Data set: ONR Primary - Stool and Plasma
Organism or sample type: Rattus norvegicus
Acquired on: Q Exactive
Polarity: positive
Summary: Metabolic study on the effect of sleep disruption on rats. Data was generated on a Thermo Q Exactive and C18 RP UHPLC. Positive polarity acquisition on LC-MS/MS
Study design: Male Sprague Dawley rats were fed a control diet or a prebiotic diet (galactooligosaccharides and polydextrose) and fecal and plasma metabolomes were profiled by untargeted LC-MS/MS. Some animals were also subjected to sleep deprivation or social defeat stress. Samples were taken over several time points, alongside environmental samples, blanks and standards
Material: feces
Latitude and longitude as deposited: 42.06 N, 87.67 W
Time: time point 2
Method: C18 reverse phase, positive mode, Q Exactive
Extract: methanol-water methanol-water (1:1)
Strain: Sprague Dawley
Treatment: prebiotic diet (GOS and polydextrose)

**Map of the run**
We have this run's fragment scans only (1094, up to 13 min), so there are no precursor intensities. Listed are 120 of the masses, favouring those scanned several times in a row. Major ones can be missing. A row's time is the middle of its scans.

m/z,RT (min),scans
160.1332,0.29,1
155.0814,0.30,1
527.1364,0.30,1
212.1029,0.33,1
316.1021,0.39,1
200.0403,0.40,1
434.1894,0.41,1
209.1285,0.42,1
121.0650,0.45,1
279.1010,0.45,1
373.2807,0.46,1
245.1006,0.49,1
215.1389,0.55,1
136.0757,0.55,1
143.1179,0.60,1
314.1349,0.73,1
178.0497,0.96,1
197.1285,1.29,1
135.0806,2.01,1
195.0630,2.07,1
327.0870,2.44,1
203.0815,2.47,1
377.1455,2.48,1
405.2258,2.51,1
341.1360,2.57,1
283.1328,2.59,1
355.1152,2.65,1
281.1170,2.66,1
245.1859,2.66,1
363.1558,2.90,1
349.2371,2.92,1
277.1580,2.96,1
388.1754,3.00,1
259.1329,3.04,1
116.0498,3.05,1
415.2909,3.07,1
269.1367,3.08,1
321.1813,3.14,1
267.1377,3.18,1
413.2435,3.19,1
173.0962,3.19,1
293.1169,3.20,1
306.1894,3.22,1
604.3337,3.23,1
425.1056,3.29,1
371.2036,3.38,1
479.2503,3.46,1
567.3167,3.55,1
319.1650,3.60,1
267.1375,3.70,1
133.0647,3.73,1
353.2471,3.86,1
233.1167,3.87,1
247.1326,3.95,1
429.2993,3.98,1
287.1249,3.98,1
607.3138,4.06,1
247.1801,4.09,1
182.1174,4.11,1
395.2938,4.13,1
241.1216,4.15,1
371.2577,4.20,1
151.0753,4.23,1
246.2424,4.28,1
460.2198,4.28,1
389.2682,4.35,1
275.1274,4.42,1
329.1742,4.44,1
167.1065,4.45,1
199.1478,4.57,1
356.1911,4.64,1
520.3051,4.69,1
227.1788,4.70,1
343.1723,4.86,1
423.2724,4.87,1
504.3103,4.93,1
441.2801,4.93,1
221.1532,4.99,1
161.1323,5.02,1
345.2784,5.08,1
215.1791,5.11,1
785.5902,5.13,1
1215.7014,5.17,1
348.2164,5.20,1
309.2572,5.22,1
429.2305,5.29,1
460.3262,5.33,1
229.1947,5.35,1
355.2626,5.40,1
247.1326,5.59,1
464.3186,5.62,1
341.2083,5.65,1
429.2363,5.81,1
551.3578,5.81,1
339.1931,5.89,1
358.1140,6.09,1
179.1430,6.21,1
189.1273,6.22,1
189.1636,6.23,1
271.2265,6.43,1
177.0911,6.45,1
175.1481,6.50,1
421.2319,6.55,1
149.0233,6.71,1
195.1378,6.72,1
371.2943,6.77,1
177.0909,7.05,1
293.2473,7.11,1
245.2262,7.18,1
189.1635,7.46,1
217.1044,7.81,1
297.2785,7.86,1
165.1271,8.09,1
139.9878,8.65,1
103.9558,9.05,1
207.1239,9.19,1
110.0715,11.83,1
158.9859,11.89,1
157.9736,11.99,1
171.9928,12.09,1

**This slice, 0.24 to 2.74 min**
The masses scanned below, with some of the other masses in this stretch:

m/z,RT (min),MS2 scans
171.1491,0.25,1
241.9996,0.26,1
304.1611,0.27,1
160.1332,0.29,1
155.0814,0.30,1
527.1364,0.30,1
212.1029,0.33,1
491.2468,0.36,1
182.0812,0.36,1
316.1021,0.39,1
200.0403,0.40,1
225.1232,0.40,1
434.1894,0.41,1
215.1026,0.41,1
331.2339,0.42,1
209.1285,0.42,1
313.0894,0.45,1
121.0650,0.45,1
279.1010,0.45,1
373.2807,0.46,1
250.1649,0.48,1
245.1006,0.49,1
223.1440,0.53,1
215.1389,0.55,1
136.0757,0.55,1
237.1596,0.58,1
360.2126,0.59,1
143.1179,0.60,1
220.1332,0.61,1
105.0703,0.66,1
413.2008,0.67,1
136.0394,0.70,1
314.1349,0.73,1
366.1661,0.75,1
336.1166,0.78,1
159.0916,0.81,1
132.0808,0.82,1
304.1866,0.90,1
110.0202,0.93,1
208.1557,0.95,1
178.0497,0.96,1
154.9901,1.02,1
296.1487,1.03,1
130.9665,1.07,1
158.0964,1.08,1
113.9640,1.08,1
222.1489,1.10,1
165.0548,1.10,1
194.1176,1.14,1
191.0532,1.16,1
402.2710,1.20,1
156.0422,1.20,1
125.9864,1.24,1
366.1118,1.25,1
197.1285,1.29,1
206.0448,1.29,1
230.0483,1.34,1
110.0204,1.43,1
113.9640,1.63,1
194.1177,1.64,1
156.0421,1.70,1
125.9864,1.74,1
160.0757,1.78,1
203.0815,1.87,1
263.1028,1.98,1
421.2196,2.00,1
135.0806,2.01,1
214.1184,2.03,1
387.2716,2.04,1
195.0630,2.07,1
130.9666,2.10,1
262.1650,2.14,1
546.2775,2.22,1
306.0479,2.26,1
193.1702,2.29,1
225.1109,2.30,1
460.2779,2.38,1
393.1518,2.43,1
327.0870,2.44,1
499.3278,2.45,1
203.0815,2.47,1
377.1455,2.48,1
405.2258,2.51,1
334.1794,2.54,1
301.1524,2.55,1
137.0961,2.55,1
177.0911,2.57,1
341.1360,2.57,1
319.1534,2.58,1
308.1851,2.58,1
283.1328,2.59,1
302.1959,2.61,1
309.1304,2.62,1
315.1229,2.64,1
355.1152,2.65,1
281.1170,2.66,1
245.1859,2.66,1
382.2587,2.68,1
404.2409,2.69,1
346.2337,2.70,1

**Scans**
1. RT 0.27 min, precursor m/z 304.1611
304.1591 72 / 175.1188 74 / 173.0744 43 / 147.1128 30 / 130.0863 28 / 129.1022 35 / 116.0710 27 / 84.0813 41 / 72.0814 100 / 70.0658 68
Losses from the precursor: C5H7NO3 to 175.1188. Tentative formulas, best first: C11H22N5O5+ 0.90. If right, neutral C11H21N5O5, [M+H]+. Under C11H22N5O5+: peaks explained: 175.1188 C6H15N4O2+, 147.1128 C6H15N2O2+, 130.0863 C6H12NO2+, 129.1022 C6H13N2O+, 116.0710 C5H10NO2+, 84.0813 C5H10N+, 72.0814 C4H10N+, 70.0658 C4H8N+.

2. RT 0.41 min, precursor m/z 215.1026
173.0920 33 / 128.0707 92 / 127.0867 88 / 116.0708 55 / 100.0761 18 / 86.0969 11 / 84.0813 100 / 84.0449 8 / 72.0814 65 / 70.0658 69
Ion formula C9H15N2O4+; adduct and structure open. (p = 1.00).
Chance of each structure:
  N-acetyl-LL-2,6-diaminopimelic acid, CC(=O)NC(CCCC(N)C(=O)O)C(=O)O as [M+H-H2O]+: 0.09
  N6-[(2-Propynyloxy)carbonyl]-lysine, C#COC(=O)NCCCCC(N)C(=O)O as [M+H]+: 0.05
  none of these: 0.86
Fragment ions:
  70.0658 = C4H8N+
  72.0814 = C4H10N+
  84.0449 = C4H6NO+
  84.0813 = C5H10N+
  86.0969 = C5H12N+
  100.0761 = C5H10NO+
  116.0708 = C5H10NO2+
  127.0867 = C6H11N2O+
  128.0707 = C6H10NO2+
  173.0920 = C7H13N2O3+

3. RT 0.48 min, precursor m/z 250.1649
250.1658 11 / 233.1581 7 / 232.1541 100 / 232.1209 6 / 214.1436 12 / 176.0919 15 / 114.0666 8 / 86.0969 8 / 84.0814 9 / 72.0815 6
Likely formula C11H23NO5 ([M+H]+, ion C11H24NO5+). (p = 0.96).
Chance of each structure for C11H23NO5 [M+H]+:
  3-[butyl(methyl)amino]-6-(hydroxymethyl)oxane-2,4,5-triol, CCCCN(C)C1C(O)OC(CO)C(O)C1O: 0.24
  3,4,5,6-tetrahydroxy-2-(pentylamino)hexanal, CCCCCNC(C=O)C(O)C(O)C(O)CO: 0.11
  CCC(C)N(C)C1C(O)OC(CO)C(O)C1O: 0.04
  none of these: 0.61
Fragment ions:
  72.0815 = C4H10N+
  84.0814 = C5H10N+
  86.0969 = C5H12N+
  176.0919 = C7H14NO4+
  214.1436 = C11H20NO3+
  232.1541 = C11H22NO4+
  250.1658 = C11H24NO5+ precursor

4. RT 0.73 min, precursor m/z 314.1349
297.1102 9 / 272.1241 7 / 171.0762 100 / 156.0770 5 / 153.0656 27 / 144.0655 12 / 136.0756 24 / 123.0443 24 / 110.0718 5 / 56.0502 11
Best formula C13H19N3O6 as [M+H]+; not identified further.
Fragment ions:
  56.0502 = C3H6N+
  110.0718 = C5H8N3+
  123.0443 = C7H7O2+
  136.0756 = C8H10NO+
  144.0655 = C6H10NO3+
  153.0656 = C7H9N2O2+
  156.0770 = C6H10N3O2+
  171.0762 = C7H11N2O3+
  272.1241 = C11H18N3O5+

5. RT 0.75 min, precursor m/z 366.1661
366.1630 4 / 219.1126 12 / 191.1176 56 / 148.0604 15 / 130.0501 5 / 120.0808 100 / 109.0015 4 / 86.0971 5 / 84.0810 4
Likely formula C17H23N3O6 ([M+H]+, ion C17H24N3O6+). (p = 0.99).
Chance of each structure for C17H23N3O6 [M+H]+:
  Ala-Phe-Glu, CC(N)C(=O)NC(Cc1ccccc1)C(=O)NC(CCC(=O)O)C(=O)O: 0.13
  Phe-Ala-Glu, CC(NC(=O)C(N)Cc1ccccc1)C(=O)NC(CCC(=O)O)C(=O)O: 0.07
  none of these: 0.80
Fragment ions:
  86.0971 = C5H12N+
  120.0808 = C8H10N+
  130.0501 = C5H8NO3+
  148.0604 = C5H10NO4+
  191.1176 = C11H15N2O+
  219.1126 = C12H15N2O2+
  366.1630 = C17H24N3O6+ precursor

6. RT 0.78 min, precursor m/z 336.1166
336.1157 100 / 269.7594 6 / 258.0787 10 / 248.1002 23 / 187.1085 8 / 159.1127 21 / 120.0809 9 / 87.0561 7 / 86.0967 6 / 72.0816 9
Elutes with scan 4, and the two masses fit one molecule, C13H19N3O6, as [M+H]+ there and [M+Na]+ here. Going by this scan only: Small ions: 159.1127 C7H15N2O2+, 120.0809 C8H10N+, 86.0967 C5H12N+, 72.0816 C4H10N+. Possible markers: 120.0809 (phenylalanine immonium), 86.0967 (leucine or isoleucine immonium).

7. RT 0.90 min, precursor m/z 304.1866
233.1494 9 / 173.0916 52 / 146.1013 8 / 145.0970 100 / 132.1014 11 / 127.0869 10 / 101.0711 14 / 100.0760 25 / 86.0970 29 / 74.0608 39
Likely formula C13H25N3O5 ([M+H]+, ion C13H26N3O5+). (p = 0.98).
Chance of each structure for C13H25N3O5 [M+H]+:
  Ala-Thr-Leu, CC(C)CC(NC(=O)C(NC(=O)C(C)N)C(C)O)C(=O)O: 0.11
  Thr-Ala-Leu, CC(C)CC(NC(=O)C(C)NC(=O)C(N)C(C)O)C(=O)O: 0.06
  Ala-Thr-Ile, CCC(C)C(NC(=O)C(NC(=O)C(C)N)C(C)O)C(=O)O: 0.04
  none of these: 0.79
Fragment ions:
  74.0608 = C3H8NO+
  86.0970 = C5H12N+
  100.0760 = C5H10NO+
  101.0711 = C4H9N2O+
  127.0869 = C6H11N2O+
  132.1014 = C6H14NO2+
  145.0970 = C6H13N2O2+
  173.0916 = C7H13N2O3+
  233.1494 = C10H21N2O4+

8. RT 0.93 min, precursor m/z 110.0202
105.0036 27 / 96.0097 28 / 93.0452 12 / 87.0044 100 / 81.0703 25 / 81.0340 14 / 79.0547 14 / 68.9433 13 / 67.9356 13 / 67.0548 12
Reads as inorganic or metal-containing ion. A better scan would help confirm this. (p = 0.89)

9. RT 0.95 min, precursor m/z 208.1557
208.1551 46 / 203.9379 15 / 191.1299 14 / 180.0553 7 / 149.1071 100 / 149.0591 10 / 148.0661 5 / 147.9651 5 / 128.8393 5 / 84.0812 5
Likely formula C10H17N5 ([M+H]+, ion C10H18N5+). (p = 0.83).
Chance of each structure for C10H17N5 [M+H]+:
  2-[4-(pyridin-2-ylamino)butyl]guanidine, NC(N)=NCCCCNc1ccccn1: 0.16
  Cc1cc(N)nc(CCCN=C(N)N)c1 (in silico): 0.03
  none of these: 0.81
Fragment ions:
  84.0812 = C5H10N+
  149.1071 = C9H13N2+
  191.1299 = C10H15N4+
  208.1551 = C10H18N5+ precursor

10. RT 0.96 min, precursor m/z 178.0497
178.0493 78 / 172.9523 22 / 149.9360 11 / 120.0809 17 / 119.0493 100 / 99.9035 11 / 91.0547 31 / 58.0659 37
Best ion formula, uncertain: C9H8NO3+. (p = 0.70).
Fragment ions:
  91.0547 = C7H7+
  119.0493 = C8H7O+
  178.0493 = C9H8NO3+ precursor

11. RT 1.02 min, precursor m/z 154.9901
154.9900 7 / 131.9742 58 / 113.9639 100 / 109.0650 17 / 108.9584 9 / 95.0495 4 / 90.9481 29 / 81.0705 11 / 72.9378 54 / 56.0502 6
Reads as inorganic or metal-containing ion. (p = 0.80)

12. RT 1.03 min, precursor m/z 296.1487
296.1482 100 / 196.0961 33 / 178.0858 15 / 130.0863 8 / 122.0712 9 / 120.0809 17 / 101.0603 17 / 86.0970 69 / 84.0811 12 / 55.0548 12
Best ion formula, uncertain: C15H22NO5+. A better scan would help confirm this. (p = 0.66).
Fragment ions:
  55.0548 = C4H7+
  84.0811 = C5H10N+
  86.0970 = C5H12N+
  101.0603 = C5H9O2+
  120.0809 = C8H10N+
  130.0863 = C6H12NO2+
  178.0858 = C10H12NO2+
  196.0961 = C10H14NO3+
  296.1482 = C15H22NO5+ precursor

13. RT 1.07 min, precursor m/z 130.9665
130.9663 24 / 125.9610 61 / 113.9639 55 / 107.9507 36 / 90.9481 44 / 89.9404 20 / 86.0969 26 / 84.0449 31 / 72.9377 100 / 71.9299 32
Reads as inorganic or metal-containing ion. (p = 0.80)

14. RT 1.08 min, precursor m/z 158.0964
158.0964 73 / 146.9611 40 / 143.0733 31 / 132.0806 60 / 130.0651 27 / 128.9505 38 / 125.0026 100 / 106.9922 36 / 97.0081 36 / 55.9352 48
Best ion formula, uncertain: C11H12N+. Another ion of the same compound would help confirm this. Much of the strong signal is not assigned to this ion.

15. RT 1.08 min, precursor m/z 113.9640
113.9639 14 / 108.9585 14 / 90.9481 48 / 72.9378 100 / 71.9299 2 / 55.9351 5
Probably not a sample metabolite as such: iron adduct ion, FeC2H4NO+. (p = 0.97)

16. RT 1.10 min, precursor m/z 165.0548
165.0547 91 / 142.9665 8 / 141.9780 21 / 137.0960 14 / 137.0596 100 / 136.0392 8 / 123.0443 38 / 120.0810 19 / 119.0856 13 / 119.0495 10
Losses from the precursor: CO to 137.0596, C2H2O to 123.0443, CH2O2 to 119.0495. Tentative formulas, best first: C9H9O3+ 0.94. Under C9H9O3+: assigned product ions: 137.0596 C8H9O2+, 123.0443 C7H7O2+, 119.0495 C8H7O+. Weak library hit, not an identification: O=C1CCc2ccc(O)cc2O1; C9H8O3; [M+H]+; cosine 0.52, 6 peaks.

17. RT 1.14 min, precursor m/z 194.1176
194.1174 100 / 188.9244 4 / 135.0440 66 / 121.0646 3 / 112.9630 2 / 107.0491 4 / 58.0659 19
Tentatively (4-carboxyphenyl)methyl-trimethylazanium, C[N+](C)(C)Cc1ccc(C(=O)O)cc1 (C11H16NO2, [M]+). (p = 0.58).
Chance of each structure for C11H16NO2 [M]+:
  (4-carboxyphenyl)methyl-trimethylazanium, C[N+](C)(C)Cc1ccc(C(=O)O)cc1: 0.58
  (3-carboxyphenyl)methyl-trimethylazanium, C[N+](C)(C)Cc1cccc(C(=O)O)c1: 0.06
  none of these: 0.36
Fragment ions:
  58.0659 = C3H8N+
  107.0491 = C7H7O+
  121.0646 = C8H9O+
  135.0440 = C8H7O2+
  194.1174 = C11H16NO2+ precursor

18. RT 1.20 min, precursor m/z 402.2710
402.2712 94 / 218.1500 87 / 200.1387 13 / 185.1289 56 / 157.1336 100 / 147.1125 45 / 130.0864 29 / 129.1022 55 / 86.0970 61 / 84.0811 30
Likely formula C18H35N5O5 ([M+H]+, ion C18H36N5O5+). (p = 0.96). Likely class: Polypeptides.
Fragment ions:
  84.0811 = C5H10N+
  86.0970 = C5H12N+
  129.1022 = C6H13N2O+
  130.0864 = C6H12NO2+
  147.1125 = C6H15N2O2+
  157.1336 = C8H17N2O+
  185.1289 = C9H17N2O2+
  200.1387 = C9H18N3O2+
  218.1500 = C9H20N3O3+
  402.2712 = C18H36N5O5+ precursor

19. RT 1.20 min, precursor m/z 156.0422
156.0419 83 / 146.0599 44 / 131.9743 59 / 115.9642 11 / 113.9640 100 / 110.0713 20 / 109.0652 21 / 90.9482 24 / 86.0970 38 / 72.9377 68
Unknown.

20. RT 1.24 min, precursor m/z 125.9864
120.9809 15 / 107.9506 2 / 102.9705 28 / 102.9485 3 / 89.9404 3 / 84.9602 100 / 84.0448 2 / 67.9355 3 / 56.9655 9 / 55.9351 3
Probably not a sample metabolite as such: calcium adduct ion, CaC3H4NO2+. (p = 0.65)

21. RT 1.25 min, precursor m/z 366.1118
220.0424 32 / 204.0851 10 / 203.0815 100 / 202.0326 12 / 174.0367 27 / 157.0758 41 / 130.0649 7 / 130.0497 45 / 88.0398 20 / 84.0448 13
Best ion formula, uncertain: C16H20N3O5S+. (p = 0.66).
Chance of each structure for C16H19N3O5S [M+H]+:
  CC(=O)NC(CSC(c1c[nH]c2ccccc12)C(N)C(=O)O)C(=O)O (in silico): 0.17
  none of these: 0.83
Fragment ions:
  84.0448 = C4H6NO+
  88.0398 = C3H6NO2+
  130.0497 = C5H8NO3+
  130.0649 = C9H8N+
  157.0758 = C10H9N2+
  174.0367 = C10H8NS+
  202.0326 = C11H8NOS+
  203.0815 = C11H11N2O2+
  220.0424 = C11H10NO2S+

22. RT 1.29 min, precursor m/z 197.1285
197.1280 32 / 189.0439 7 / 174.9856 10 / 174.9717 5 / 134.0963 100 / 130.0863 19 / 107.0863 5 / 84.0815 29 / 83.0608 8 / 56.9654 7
[M+H]+ of C10H16N2O2, probably alpha-Amino-1H-pyrrole-1-hexanoic acid, NC(CCCCn1cccc1)C(=O)O. (p = 0.71). Likely class: Carboxylic acids and derivatives.
Chance of each structure for C10H16N2O2 [M+H]+:
  alpha-Amino-1H-pyrrole-1-hexanoic acid, NC(CCCCn1cccc1)C(=O)O: 0.71
  none of these: 0.29
Fragment ions:
  83.0608 = C4H7N2+
  84.0815 = C5H10N+
  107.0863 = C8H11+
  130.0863 = C6H12NO2+ from *CCCCC(N)C(=O)O
  134.0963 = C9H12N+
  197.1280 = C10H17N2O2+ precursor

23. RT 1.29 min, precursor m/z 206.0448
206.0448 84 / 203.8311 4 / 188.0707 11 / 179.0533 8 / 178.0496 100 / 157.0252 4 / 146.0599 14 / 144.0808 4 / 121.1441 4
[M+H]+ of C10H7NO4, probably xanthurenic acid, O=C(O)c1cc(O)c2cccc(O)c2n1. (p = 0.74).
Chance of each structure for C10H7NO4 [M+H]+:
  xanthurenic acid, O=C(O)c1cc(O)c2cccc(O)c2n1: 0.74
  none of these: 0.26
Fragment ions:
  178.0496 = C9H8NO3+
  206.0448 = C10H8NO4+ precursor

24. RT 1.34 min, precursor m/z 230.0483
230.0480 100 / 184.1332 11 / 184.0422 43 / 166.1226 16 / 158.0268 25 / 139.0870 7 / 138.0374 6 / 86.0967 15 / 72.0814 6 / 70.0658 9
Best ion formula, uncertain: C9H12NO4S+. The call may need more than this one scan. (p = 0.83).
Fragment ions:
  70.0658 = C4H8N+
  138.0374 = C7H8NS+
  158.0268 = C6H8NO2S+
  184.0422 = C8H10NO2S+
  230.0480 = C9H12NO4S+ precursor

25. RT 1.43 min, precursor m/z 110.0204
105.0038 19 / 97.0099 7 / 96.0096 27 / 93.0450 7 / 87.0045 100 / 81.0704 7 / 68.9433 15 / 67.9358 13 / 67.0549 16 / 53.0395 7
Reads as inorganic or metal-containing ion. A better scan would help confirm this. (p = 0.90)

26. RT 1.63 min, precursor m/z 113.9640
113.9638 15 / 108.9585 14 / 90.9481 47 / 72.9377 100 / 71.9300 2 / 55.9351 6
Probably not a sample metabolite as such: iron adduct ion, FeC2H4NO+. (p = 0.97)

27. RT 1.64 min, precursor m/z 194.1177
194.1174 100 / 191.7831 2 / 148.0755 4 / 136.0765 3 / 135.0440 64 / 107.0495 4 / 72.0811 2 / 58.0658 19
Tentatively (4-carboxyphenyl)methyl-trimethylazanium, C[N+](C)(C)Cc1ccc(C(=O)O)cc1 (C11H16NO2, [M]+). (p = 0.57).
Chance of each structure for C11H16NO2 [M]+:
  (4-carboxyphenyl)methyl-trimethylazanium, C[N+](C)(C)Cc1ccc(C(=O)O)cc1: 0.57
  (3-carboxyphenyl)methyl-trimethylazanium, C[N+](C)(C)Cc1cccc(C(=O)O)c1: 0.06
  none of these: 0.37
Fragment ions:
  58.0658 = C3H8N+
  107.0495 = C7H7O+
  135.0440 = C8H7O2+
  136.0765 = C8H10NO+
  148.0755 = C9H10NO+
  194.1174 = C11H16NO2+ precursor

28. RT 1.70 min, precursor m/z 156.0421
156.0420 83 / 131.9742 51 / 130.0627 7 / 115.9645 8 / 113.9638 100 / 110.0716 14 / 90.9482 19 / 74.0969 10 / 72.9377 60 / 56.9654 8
Unassigned.

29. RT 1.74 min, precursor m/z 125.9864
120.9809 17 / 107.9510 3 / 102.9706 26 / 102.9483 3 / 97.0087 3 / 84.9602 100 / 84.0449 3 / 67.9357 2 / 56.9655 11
Probably not a sample metabolite as such: calcium adduct ion, CaC3H4NO2+. (p = 0.65)

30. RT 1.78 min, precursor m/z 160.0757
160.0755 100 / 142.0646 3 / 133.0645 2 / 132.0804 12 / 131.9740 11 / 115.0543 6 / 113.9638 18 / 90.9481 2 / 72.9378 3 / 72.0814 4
Ion formula C10H10NO+; adduct and structure open.

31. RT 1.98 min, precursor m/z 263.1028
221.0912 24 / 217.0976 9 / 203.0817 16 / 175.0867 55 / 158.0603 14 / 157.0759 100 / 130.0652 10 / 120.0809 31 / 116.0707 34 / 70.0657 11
Likely formula C13H14N2O4 ([M+H]+, ion C13H15N2O4+). (p = 0.97). Likely class: Indoles and derivatives.
Chance of each structure for C13H14N2O4 [M+H]+:
  CC(=O)N1C(C(=O)O)CC2(O)c3ccccc3NC12: 0.40
  2-acetamido-3-(2-oxo-1,3-dihydroindol-3-yl)propanoic acid, CC(=O)NC(CC1C(=O)Nc2ccccc21)C(=O)O: 0.16
  none of these: 0.44
Fragment ions:
  70.0657 = C4H8N+
  116.0707 = C5H10NO2+
  120.0809 = C8H10N+
  130.0652 = C9H8N+
  157.0759 = C10H9N2+
  158.0603 = C10H8NO+
  175.0867 = C10H11N2O+
  203.0817 = C11H11N2O2+
  217.0976 = C12H13N2O2+

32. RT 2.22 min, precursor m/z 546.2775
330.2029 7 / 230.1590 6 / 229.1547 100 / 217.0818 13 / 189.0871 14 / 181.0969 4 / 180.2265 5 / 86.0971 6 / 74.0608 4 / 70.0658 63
Small ions: 86.0971 C5H12N+, 70.0658 C4H8N+. Possible markers: 70.0658 (proline immonium).

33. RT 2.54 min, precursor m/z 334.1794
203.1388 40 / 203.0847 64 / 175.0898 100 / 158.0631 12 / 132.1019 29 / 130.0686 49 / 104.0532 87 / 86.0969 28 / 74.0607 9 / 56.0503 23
Likely formula C14H27N3O4S ([M+H]+, ion C14H28N3O4S+). (p = 1.00). Likely class: Carboxylic acids and derivatives.
Chance of each structure for C14H27N3O4S [M+H]+:
  Met-Ala-Leu, CSCCC(N)C(=O)NC(C)C(=O)NC(CC(C)C)C(=O)O: 0.20
  Met-Ala-Ile, CCC(C)C(NC(=O)C(C)NC(=O)C(N)CCSC)C(=O)O: 0.03
  none of these: 0.77
Fragment ions:
  56.0503 = C3H6N+
  74.0607 = C3H8NO+
  86.0969 = C5H12N+
  104.0532 = C4H10NS+
  130.0686 = C6H12NS+
  132.1019 = C6H14NO2+
  158.0631 = C7H12NOS+
  175.0898 = C7H15N2OS+
  203.0847 = C8H15N2O2S+
  203.1388 = C9H19N2O3+

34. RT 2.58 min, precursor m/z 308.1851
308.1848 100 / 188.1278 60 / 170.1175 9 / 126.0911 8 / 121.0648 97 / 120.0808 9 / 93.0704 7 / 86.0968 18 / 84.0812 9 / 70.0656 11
Ion formula C17H26NO4+; adduct and structure open. (p = 0.98).
Fragment ions:
  70.0656 = C4H8N+
  84.0812 = C5H10N+
  86.0968 = C5H12N+
  93.0704 = C7H9+
  120.0808 = C8H10N+
  121.0648 = C8H9O+
  126.0911 = C7H12NO+
  170.1175 = C9H16NO2+
  188.1278 = C9H18NO3+
  308.1848 = C17H26NO4+ precursor

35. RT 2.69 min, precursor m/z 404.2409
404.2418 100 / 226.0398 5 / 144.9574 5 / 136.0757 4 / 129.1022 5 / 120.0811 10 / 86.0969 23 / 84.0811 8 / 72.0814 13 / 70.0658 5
Likely formula C21H35NO5 ([M+Na]+, ion C21H35NNaO5+). Another ion of the same compound would help confirm this. (p = 0.92).
Fragment ions:
  70.0658 = C4H8N+
  72.0814 = C4H10N+
  84.0811 = C5H10N+
  86.0969 = C5H12N+
  120.0811 = C8H10N+
  136.0757 = C8H10NO+
  404.2418 = C21H35NNaO5+ precursor

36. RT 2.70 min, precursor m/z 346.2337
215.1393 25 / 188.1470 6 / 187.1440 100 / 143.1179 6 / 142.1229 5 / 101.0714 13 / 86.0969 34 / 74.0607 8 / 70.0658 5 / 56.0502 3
Ion formula C16H32N3O5+; adduct and structure open. (p = 1.00). Likely class: Polypeptides.
Fragment ions:
  70.0658 = C4H8N+
  74.0607 = C3H8NO+
  86.0969 = C5H12N+
  101.0714 = C4H9N2O+
  142.1229 = C8H16NO+
  143.1179 = C7H15N2O+
  187.1440 = C9H19N2O2+
  215.1393 = C10H19N2O3+

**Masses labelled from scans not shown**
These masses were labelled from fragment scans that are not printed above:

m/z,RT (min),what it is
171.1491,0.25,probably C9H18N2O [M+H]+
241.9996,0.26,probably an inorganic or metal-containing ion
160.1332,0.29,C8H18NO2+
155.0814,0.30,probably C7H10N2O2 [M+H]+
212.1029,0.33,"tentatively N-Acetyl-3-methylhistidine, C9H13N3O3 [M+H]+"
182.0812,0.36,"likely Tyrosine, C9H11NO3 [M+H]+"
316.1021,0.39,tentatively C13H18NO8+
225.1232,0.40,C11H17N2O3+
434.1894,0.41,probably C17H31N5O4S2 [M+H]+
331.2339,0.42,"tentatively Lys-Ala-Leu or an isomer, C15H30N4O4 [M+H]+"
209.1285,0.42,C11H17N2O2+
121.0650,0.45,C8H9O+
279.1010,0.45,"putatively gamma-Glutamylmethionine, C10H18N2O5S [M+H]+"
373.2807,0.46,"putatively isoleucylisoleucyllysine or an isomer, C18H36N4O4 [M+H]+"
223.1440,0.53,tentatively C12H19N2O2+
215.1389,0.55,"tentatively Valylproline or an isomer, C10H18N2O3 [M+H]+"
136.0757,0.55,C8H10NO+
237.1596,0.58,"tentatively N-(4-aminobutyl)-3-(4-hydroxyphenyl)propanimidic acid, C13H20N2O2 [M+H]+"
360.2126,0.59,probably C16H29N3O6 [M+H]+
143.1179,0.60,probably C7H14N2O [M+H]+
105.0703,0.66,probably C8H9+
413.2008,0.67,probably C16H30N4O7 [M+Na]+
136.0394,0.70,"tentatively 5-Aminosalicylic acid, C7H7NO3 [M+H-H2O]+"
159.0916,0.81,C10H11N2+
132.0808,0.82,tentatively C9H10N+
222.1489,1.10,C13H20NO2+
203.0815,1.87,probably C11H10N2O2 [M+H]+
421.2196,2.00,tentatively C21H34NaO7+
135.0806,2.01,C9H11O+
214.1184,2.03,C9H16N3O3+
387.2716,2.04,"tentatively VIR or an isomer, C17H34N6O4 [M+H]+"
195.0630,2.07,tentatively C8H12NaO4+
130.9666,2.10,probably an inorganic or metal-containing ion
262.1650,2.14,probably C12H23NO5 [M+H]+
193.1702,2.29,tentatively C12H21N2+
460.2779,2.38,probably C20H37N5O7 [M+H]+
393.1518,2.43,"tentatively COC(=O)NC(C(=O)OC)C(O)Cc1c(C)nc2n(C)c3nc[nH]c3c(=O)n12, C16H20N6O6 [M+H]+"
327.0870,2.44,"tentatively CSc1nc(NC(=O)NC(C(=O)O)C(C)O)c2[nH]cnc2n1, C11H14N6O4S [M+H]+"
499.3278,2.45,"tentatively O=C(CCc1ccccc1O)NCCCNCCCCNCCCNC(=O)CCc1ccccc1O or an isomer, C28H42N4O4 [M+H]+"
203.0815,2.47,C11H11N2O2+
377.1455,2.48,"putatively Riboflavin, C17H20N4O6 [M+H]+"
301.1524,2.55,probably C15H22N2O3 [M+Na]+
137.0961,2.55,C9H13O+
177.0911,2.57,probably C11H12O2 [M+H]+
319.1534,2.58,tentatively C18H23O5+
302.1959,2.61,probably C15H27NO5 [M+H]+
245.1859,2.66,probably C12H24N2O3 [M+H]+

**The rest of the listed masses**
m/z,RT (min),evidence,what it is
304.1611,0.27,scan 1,no label
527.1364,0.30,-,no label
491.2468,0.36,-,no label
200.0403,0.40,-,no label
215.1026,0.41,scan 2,C9H15N2O4+
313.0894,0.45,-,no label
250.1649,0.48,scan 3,probably C11H23NO5 [M+H]+
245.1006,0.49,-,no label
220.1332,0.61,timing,probably [M+H-NH3]+ of the molecule that gives 237.1596 (C13H20N2O2)
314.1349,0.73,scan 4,probably C13H19N3O6 [M+H]+
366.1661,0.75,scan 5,probably C17H23N3O6 [M+H]+
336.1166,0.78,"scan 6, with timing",probably [M+Na]+ of the molecule that gives 314.1349 (C13H19N3O6)
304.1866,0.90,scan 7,probably C13H25N3O5 [M+H]+
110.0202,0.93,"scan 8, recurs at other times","probably an inorganic or metal-containing ion (perhaps background, or a peak's tail)"
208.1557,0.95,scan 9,probably C10H17N5 [M+H]+
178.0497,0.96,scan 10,tentatively C9H8NO3+
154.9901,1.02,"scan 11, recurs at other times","probably an inorganic or metal-containing ion (perhaps background, or a peak's tail)"
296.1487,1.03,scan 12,tentatively C15H22NO5+
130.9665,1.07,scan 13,probably an inorganic or metal-containing ion
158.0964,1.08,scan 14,tentatively C11H12N+ (the spectrum may be mixed)
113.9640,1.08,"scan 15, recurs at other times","probably an iron adduct ion (perhaps background, or a peak's tail)"
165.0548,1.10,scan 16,no label
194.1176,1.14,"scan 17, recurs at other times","tentatively (4-carboxyphenyl)methyl-trimethylazanium, C11H16NO2 [M]+, usually a lab contaminant (perhaps background, or a peak's tail)"
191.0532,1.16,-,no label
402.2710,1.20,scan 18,probably C18H35N5O5 [M+H]+
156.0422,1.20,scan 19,no label
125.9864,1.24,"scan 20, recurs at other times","probably a calcium adduct ion (perhaps background, or a peak's tail)"
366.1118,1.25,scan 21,tentatively C16H20N3O5S+
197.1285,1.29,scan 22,"likely alpha-Amino-1H-pyrrole-1-hexanoic acid, C10H16N2O2 [M+H]+"
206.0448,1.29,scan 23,"likely xanthurenic acid, C10H7NO4 [M+H]+"
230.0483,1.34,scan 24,tentatively C9H12NO4S+
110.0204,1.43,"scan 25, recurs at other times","probably an inorganic or metal-containing ion (perhaps background, or a peak's tail)"
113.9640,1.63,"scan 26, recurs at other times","probably an iron adduct ion (perhaps background, or a peak's tail)"
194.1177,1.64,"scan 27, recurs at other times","tentatively (4-carboxyphenyl)methyl-trimethylazanium, C11H16NO2 [M]+, usually a lab contaminant (perhaps background, or a peak's tail)"
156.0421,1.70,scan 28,no label
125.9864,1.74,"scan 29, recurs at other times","probably a calcium adduct ion (perhaps background, or a peak's tail)"
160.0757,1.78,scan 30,probably C10H10NO+
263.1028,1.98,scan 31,probably C13H14N2O4 [M+H]+
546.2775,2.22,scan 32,no label
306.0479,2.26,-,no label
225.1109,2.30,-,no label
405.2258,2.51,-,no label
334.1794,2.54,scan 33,probably C14H27N3O4S [M+H]+
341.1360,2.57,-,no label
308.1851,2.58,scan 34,C17H26NO4+
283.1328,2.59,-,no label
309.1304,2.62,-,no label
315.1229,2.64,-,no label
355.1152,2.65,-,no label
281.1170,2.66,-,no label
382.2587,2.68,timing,probably [M+H]+ of the molecule that gives 404.2409 (C21H35NO5)
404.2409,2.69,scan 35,probably C21H35NO5 [M+Na]+
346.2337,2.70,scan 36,C16H32N3O5+

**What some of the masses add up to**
- At 0.58 min, 2 masses probably come from one molecule, tentatively N-(4-aminobutyl)-3-(4-hydroxyphenyl)propanimidic acid (C13H20N2O2): 237.1596 [M+H]+ and 220.1332 [M+H-NH3]+.
- At 0.73 min, 2 masses probably come from one molecule, C13H19N3O6: 314.1349 [M+H]+ and 336.1166 [M+Na]+.
- At 2.69 min, 2 masses probably come from one molecule, C21H35NO5: 404.2409 [M+Na]+ and 382.2587 [M+H]+.